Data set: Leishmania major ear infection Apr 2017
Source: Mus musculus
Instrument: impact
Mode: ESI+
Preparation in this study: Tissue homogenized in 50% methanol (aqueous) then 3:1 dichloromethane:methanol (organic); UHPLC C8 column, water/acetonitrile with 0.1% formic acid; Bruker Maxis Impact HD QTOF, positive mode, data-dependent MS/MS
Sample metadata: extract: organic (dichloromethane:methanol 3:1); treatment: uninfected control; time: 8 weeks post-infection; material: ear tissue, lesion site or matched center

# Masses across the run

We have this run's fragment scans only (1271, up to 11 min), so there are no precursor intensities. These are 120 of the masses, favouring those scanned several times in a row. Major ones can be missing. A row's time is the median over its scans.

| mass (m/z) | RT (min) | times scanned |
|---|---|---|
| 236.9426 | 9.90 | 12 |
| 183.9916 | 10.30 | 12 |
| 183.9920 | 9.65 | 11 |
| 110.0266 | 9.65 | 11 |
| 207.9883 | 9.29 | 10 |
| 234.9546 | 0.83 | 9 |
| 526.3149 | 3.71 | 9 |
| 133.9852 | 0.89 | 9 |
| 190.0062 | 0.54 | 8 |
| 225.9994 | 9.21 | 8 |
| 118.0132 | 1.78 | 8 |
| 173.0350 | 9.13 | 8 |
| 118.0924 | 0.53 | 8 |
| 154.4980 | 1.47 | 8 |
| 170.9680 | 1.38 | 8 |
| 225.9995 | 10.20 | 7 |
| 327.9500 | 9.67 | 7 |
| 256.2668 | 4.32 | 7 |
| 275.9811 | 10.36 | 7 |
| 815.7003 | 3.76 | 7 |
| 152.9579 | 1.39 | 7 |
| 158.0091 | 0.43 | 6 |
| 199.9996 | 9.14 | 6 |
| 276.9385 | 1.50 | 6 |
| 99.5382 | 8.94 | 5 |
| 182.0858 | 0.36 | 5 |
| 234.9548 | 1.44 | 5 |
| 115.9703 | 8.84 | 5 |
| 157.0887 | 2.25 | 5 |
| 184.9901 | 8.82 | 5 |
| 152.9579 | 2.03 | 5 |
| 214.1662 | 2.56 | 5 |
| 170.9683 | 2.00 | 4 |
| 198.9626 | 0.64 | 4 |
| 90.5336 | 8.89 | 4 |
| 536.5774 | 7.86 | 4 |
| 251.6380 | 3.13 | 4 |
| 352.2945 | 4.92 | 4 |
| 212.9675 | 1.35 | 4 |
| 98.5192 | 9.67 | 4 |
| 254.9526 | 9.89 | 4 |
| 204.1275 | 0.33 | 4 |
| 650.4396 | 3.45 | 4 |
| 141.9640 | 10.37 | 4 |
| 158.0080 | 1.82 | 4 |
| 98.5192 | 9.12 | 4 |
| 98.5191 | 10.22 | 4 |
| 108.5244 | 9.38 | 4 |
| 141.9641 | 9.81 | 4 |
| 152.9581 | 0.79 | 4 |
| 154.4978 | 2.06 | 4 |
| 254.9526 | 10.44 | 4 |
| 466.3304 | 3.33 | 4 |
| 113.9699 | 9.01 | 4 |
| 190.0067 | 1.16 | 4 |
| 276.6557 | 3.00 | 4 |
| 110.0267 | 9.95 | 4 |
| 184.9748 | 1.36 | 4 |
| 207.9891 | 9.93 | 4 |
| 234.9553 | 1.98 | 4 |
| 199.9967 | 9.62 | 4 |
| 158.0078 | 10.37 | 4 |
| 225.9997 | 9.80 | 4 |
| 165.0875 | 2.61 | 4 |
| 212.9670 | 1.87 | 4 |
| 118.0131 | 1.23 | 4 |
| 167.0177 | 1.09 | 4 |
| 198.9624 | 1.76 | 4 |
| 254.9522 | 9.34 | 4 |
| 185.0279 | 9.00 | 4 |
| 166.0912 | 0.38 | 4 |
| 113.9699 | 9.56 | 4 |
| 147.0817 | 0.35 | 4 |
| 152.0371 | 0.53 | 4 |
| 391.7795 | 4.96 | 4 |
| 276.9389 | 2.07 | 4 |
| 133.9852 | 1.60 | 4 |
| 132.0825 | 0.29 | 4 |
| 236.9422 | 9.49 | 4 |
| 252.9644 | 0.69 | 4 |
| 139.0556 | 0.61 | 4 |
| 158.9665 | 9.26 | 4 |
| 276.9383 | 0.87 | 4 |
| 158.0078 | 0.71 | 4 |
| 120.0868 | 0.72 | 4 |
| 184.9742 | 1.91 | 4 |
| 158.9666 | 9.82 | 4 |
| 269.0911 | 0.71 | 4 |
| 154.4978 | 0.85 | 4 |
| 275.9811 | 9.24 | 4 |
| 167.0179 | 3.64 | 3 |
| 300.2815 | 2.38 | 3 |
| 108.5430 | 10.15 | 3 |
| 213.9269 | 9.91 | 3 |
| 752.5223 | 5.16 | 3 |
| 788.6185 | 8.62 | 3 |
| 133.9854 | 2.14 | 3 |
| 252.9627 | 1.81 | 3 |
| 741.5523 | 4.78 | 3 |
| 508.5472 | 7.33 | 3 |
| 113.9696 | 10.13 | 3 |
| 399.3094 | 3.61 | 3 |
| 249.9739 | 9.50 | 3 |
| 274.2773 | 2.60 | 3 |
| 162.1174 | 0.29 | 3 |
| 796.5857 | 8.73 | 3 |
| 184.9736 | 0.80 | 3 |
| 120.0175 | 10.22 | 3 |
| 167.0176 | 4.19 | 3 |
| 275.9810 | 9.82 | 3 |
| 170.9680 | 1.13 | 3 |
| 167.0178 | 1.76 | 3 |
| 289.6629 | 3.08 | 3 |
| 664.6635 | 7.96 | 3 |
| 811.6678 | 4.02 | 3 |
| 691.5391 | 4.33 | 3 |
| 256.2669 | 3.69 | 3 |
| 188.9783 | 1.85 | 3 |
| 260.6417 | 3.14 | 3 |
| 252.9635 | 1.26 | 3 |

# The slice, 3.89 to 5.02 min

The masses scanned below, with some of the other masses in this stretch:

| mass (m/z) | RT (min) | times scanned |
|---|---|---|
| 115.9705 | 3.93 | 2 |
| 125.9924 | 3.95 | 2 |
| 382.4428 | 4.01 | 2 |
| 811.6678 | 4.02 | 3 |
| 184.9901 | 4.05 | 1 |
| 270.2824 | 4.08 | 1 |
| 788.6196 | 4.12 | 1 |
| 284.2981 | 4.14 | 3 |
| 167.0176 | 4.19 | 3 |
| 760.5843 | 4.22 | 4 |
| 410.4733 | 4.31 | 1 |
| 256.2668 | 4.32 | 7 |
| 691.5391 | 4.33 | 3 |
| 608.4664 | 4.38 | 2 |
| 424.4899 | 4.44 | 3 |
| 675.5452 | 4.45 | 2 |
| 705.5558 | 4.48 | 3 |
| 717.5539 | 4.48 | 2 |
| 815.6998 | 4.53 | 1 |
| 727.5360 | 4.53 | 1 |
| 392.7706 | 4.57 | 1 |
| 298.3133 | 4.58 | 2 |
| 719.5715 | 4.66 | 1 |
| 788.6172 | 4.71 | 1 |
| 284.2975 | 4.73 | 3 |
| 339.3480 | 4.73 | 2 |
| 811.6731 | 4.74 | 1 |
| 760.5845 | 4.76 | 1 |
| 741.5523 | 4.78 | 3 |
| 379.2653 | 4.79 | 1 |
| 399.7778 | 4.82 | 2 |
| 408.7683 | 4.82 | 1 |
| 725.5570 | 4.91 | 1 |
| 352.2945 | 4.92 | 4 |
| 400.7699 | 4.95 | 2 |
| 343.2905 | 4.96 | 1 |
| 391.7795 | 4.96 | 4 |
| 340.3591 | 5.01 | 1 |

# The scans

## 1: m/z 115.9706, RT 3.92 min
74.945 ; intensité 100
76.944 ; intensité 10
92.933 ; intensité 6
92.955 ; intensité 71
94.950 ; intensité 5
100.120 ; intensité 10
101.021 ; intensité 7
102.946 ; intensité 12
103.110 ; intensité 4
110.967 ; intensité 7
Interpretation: Likely inorganic or metal-containing ion. Confidence 0.80.

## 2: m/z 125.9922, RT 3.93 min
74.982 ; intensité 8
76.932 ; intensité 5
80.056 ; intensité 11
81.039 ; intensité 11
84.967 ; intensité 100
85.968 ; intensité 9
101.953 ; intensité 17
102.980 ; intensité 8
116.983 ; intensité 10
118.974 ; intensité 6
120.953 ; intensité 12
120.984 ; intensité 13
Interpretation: Likely inorganic or metal-containing ion. A better scan would help confirm this. Confidence 0.78.

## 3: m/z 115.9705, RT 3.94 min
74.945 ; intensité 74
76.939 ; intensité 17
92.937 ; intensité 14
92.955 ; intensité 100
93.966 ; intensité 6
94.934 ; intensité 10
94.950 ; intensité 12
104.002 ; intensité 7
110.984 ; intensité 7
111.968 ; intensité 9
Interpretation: Likely inorganic or metal-containing ion. Confidence 0.80.

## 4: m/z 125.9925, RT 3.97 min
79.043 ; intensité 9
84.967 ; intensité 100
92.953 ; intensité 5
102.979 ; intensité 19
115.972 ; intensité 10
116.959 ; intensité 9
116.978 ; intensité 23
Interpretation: Likely inorganic or metal-containing ion. Confidence 0.80.

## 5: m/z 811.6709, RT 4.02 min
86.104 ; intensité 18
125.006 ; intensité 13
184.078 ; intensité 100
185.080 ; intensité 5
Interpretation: Likely formula C47H91N2O6P ([M+H]+, ion C47H92N2O6P+). Confidence 0.95. Likely class: Sphingolipids.
Peak formulas, by exact mass: 184.078 = C12H10NO+

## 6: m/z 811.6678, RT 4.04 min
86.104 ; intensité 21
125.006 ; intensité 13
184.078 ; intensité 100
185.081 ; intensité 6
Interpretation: Likely formula C47H91N2O6P ([M+H]+, ion C47H92N2O6P+). Confidence 0.95. Likely class: Sphingolipids.
Peak formulas, by exact mass: 184.078 = C12H10NO+

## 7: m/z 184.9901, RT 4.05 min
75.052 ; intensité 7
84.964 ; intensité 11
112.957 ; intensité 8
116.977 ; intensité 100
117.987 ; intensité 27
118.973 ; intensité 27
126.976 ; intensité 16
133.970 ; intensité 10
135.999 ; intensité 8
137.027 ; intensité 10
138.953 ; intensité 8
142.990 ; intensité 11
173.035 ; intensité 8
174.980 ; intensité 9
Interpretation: Likely inorganic or metal-containing ion. Confidence 0.80.

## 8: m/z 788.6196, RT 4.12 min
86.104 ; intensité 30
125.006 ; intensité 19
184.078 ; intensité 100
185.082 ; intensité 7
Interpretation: Likely the lipid PC 36:1 (C44H86NO8P, [M+H]+). A better scan would help confirm this. Confidence 0.80.
Peak formulas, by exact mass: 184.078 = C12H10NO+

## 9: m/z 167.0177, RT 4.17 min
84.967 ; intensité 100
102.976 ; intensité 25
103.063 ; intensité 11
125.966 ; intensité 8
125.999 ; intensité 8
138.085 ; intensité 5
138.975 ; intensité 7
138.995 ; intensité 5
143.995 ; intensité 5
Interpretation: Likely inorganic or metal-containing ion. Confidence 0.80.

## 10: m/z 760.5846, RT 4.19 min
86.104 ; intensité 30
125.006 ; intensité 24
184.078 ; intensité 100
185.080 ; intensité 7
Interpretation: Likely formula C42H82NO8P ([M+H]+, ion C42H83NO8P+). A better scan would help confirm this. Confidence 0.88.
Peak formulas, by exact mass: 184.078 = C12H10NO+

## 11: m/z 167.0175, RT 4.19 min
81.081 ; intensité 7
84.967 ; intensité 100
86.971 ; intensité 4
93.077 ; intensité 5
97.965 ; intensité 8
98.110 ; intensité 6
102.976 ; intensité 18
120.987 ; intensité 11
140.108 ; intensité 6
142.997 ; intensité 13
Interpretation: Likely inorganic or metal-containing ion. Confidence 0.80.

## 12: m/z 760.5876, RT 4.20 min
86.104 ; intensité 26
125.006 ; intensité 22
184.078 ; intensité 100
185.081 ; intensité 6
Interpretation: Likely formula C42H82NO8P ([M+H]+, ion C42H83NO8P+). A better scan would help confirm this. Confidence 0.88.
Peak formulas, by exact mass: 184.078 = C12H10NO+

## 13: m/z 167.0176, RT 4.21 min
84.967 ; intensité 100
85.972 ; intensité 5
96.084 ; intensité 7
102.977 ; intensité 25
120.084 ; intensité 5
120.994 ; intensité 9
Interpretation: Likely inorganic or metal-containing ion. A better scan would help confirm this. Confidence 0.78.

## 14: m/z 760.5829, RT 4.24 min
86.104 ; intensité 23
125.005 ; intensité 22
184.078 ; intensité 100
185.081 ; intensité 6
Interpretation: Likely formula C42H82NO8P ([M+H]+, ion C42H83NO8P+). Confidence 0.89. Likely class: Glycerophospholipids. A better scan would help confirm this.
Peak formulas, by exact mass: 184.078 = C12H10NO+

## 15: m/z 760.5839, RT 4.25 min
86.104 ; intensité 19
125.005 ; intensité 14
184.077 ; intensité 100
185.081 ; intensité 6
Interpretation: Likely formula C42H82NO8P ([M+H]+, ion C42H83NO8P+). Confidence 0.95.
Peak formulas, by exact mass: 184.077 = C12H10NO+

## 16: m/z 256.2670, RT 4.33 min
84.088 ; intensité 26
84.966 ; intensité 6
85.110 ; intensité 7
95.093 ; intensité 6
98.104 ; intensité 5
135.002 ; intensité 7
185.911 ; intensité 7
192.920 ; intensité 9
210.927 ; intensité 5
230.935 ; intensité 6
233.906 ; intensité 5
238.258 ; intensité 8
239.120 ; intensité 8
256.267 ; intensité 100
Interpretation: Precursor loses H2O to 238.258.

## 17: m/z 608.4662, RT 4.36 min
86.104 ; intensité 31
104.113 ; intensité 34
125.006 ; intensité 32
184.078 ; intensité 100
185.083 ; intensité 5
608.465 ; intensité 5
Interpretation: The ion is C32H67NO7P+. Much of the strong signal is not assigned to this ion.

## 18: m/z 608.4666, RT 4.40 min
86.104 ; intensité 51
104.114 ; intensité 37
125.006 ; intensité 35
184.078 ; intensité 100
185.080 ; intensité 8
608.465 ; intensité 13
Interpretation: Likely the lipid PC O-24:0 (C32H66NO7P, [M+H]+). Much of the strong signal is not assigned to this ion.

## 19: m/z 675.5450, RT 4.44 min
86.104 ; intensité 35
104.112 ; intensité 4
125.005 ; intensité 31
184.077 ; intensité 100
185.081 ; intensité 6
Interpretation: Likely the lipid SM 32:1;O2 (C37H75N2O6P, [M+H]+). A better scan would help confirm this. Confidence 0.81.
Peak formulas, by exact mass: 184.077 = C12H10NO+

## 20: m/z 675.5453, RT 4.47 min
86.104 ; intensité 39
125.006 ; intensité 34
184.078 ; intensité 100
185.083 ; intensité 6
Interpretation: Likely the lipid SM 32:1;O2 (C37H75N2O6P, [M+H]+). Confidence 0.82.
Peak formulas, by exact mass: 184.078 = C12H10NO+

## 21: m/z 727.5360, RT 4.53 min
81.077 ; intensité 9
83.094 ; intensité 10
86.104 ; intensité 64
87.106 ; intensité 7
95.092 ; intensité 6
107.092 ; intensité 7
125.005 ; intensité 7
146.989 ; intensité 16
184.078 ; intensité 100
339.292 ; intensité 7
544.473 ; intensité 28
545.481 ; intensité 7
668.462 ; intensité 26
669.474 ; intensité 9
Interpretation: Best ion formula, uncertain: C38H77N2NaO7P+. Confidence 0.53.
Peak formulas, by exact mass: 184.078 = C12H10NO+ | 668.462 = C35H68NNaO7P+ (C3H9N lost)

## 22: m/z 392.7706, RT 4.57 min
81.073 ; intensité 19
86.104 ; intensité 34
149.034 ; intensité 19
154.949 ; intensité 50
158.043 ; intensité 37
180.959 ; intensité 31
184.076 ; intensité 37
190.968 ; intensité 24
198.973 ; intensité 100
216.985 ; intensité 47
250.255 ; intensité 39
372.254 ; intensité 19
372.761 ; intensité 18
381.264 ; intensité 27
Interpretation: Likely inorganic or metal-containing ion. A better scan would help confirm this. Confidence 0.78.

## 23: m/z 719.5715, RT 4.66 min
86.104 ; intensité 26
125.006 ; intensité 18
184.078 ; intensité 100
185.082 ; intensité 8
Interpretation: Likely the lipid SM 34:1;O3 (C39H79N2O7P, [M+H]+). Confidence 0.74.
Peak formulas, by exact mass: 184.078 = C12H10NO+

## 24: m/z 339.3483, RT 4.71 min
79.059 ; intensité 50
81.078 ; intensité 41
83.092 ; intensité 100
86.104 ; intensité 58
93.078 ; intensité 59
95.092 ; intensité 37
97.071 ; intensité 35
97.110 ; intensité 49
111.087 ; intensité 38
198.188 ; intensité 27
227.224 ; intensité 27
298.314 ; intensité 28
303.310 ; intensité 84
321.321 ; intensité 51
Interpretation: Not annotated.

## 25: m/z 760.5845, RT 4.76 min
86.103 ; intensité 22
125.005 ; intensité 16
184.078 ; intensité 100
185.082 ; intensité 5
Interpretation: Likely formula C42H82NO8P ([M+H]+, ion C42H83NO8P+). Confidence 0.94.
Peak formulas, by exact mass: 184.078 = C12H10NO+

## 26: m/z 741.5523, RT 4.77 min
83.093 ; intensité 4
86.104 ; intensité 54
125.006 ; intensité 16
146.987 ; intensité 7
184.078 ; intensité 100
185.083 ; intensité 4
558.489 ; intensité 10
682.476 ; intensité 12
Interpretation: Best ion formula, uncertain: C39H79N2NaO7P+. Confidence 0.58.
Peak formulas, by exact mass: 184.078 = C12H10NO+ | 682.476 = C36H70NNaO7P+ (C3H9N lost)

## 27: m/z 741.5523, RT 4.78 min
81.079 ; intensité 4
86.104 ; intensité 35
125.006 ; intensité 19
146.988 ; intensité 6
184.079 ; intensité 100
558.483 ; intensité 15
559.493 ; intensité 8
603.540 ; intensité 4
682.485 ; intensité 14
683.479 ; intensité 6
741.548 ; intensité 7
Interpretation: Best ion formula, uncertain: C39H79N2NaO7P+. Confidence 0.58.
Peak formulas, by exact mass: 682.485 = C36H70NNaO7P+ (C3H9N lost) | 683.479 = C35H69N2NaO7P+ (C4H10 lost) | 741.548 = precursor

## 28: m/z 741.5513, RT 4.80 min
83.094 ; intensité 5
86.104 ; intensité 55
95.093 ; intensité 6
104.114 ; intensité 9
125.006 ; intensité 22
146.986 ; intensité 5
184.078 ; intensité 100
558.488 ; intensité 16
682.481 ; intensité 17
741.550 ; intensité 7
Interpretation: Best ion formula, uncertain: C39H79N2NaO7P+. Confidence 0.58.
Peak formulas, by exact mass: 146.986 = C4H4O4P+ | 184.078 = C12H10NO+ | 682.481 = C36H70NNaO7P+ (C3H9N lost) | 741.550 = precursor

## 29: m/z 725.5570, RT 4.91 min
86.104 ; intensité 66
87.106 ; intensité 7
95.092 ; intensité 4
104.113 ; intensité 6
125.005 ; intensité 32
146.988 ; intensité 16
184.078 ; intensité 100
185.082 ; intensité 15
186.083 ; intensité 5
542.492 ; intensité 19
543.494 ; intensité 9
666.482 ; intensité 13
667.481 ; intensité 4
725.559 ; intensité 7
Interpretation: Likely formula C41H77N2O6P ([M+H]+, ion C41H78N2O6P+).

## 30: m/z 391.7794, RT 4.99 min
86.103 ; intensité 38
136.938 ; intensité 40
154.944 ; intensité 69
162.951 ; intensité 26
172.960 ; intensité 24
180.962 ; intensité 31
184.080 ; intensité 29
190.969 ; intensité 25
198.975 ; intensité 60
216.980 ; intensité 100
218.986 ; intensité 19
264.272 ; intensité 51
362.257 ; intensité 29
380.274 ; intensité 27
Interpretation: Not annotated.

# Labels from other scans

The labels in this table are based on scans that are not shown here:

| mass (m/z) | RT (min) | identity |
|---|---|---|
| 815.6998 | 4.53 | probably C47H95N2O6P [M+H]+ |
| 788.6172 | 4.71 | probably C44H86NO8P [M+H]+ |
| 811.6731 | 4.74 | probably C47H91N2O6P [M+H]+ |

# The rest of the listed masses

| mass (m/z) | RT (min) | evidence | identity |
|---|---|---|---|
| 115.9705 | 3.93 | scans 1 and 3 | probably an inorganic or metal-containing ion |
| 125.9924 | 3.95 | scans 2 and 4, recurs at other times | probably an inorganic or metal-containing ion (perhaps background, or a peak's tail) |
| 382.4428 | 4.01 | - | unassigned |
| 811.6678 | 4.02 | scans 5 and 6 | probably C47H91N2O6P [M+H]+ |
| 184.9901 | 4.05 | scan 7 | probably an inorganic or metal-containing ion |
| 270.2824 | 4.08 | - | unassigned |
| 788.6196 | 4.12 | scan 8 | likely PC 36:1, C44H86NO8P [M+H]+ |
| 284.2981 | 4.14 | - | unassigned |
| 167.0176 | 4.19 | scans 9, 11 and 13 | probably an inorganic or metal-containing ion |
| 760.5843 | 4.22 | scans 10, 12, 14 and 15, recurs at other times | probably C42H82NO8P [M+H]+ (perhaps background, or a peak's tail) |
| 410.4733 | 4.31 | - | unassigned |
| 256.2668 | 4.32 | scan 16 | unassigned |
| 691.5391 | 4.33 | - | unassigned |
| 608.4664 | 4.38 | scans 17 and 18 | likely PC O-24:0, C32H66NO7P [M+H]+ (the spectrum may be mixed) |
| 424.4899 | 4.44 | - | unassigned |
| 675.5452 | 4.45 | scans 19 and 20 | likely SM 32:1;O2, C37H75N2O6P [M+H]+ |
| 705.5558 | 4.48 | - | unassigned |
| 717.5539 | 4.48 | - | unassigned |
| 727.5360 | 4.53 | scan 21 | tentatively C38H77N2NaO7P+ |
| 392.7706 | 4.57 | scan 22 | probably an inorganic or metal-containing ion |
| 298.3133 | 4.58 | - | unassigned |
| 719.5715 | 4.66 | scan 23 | likely SM 34:1;O3, C39H79N2O7P [M+H]+ |
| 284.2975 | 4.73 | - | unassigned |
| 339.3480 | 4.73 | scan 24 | unassigned |
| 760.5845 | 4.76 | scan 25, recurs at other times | probably C42H82NO8P [M+H]+ (perhaps background, or a peak's tail) |
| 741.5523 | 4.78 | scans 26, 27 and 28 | tentatively C39H79N2NaO7P+ |
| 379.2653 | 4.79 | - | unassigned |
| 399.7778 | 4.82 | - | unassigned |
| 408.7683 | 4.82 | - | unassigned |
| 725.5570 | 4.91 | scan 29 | probably C41H77N2O6P [M+H]+ |
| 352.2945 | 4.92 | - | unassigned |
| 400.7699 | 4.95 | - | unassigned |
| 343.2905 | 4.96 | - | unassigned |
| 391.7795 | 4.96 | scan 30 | unassigned |
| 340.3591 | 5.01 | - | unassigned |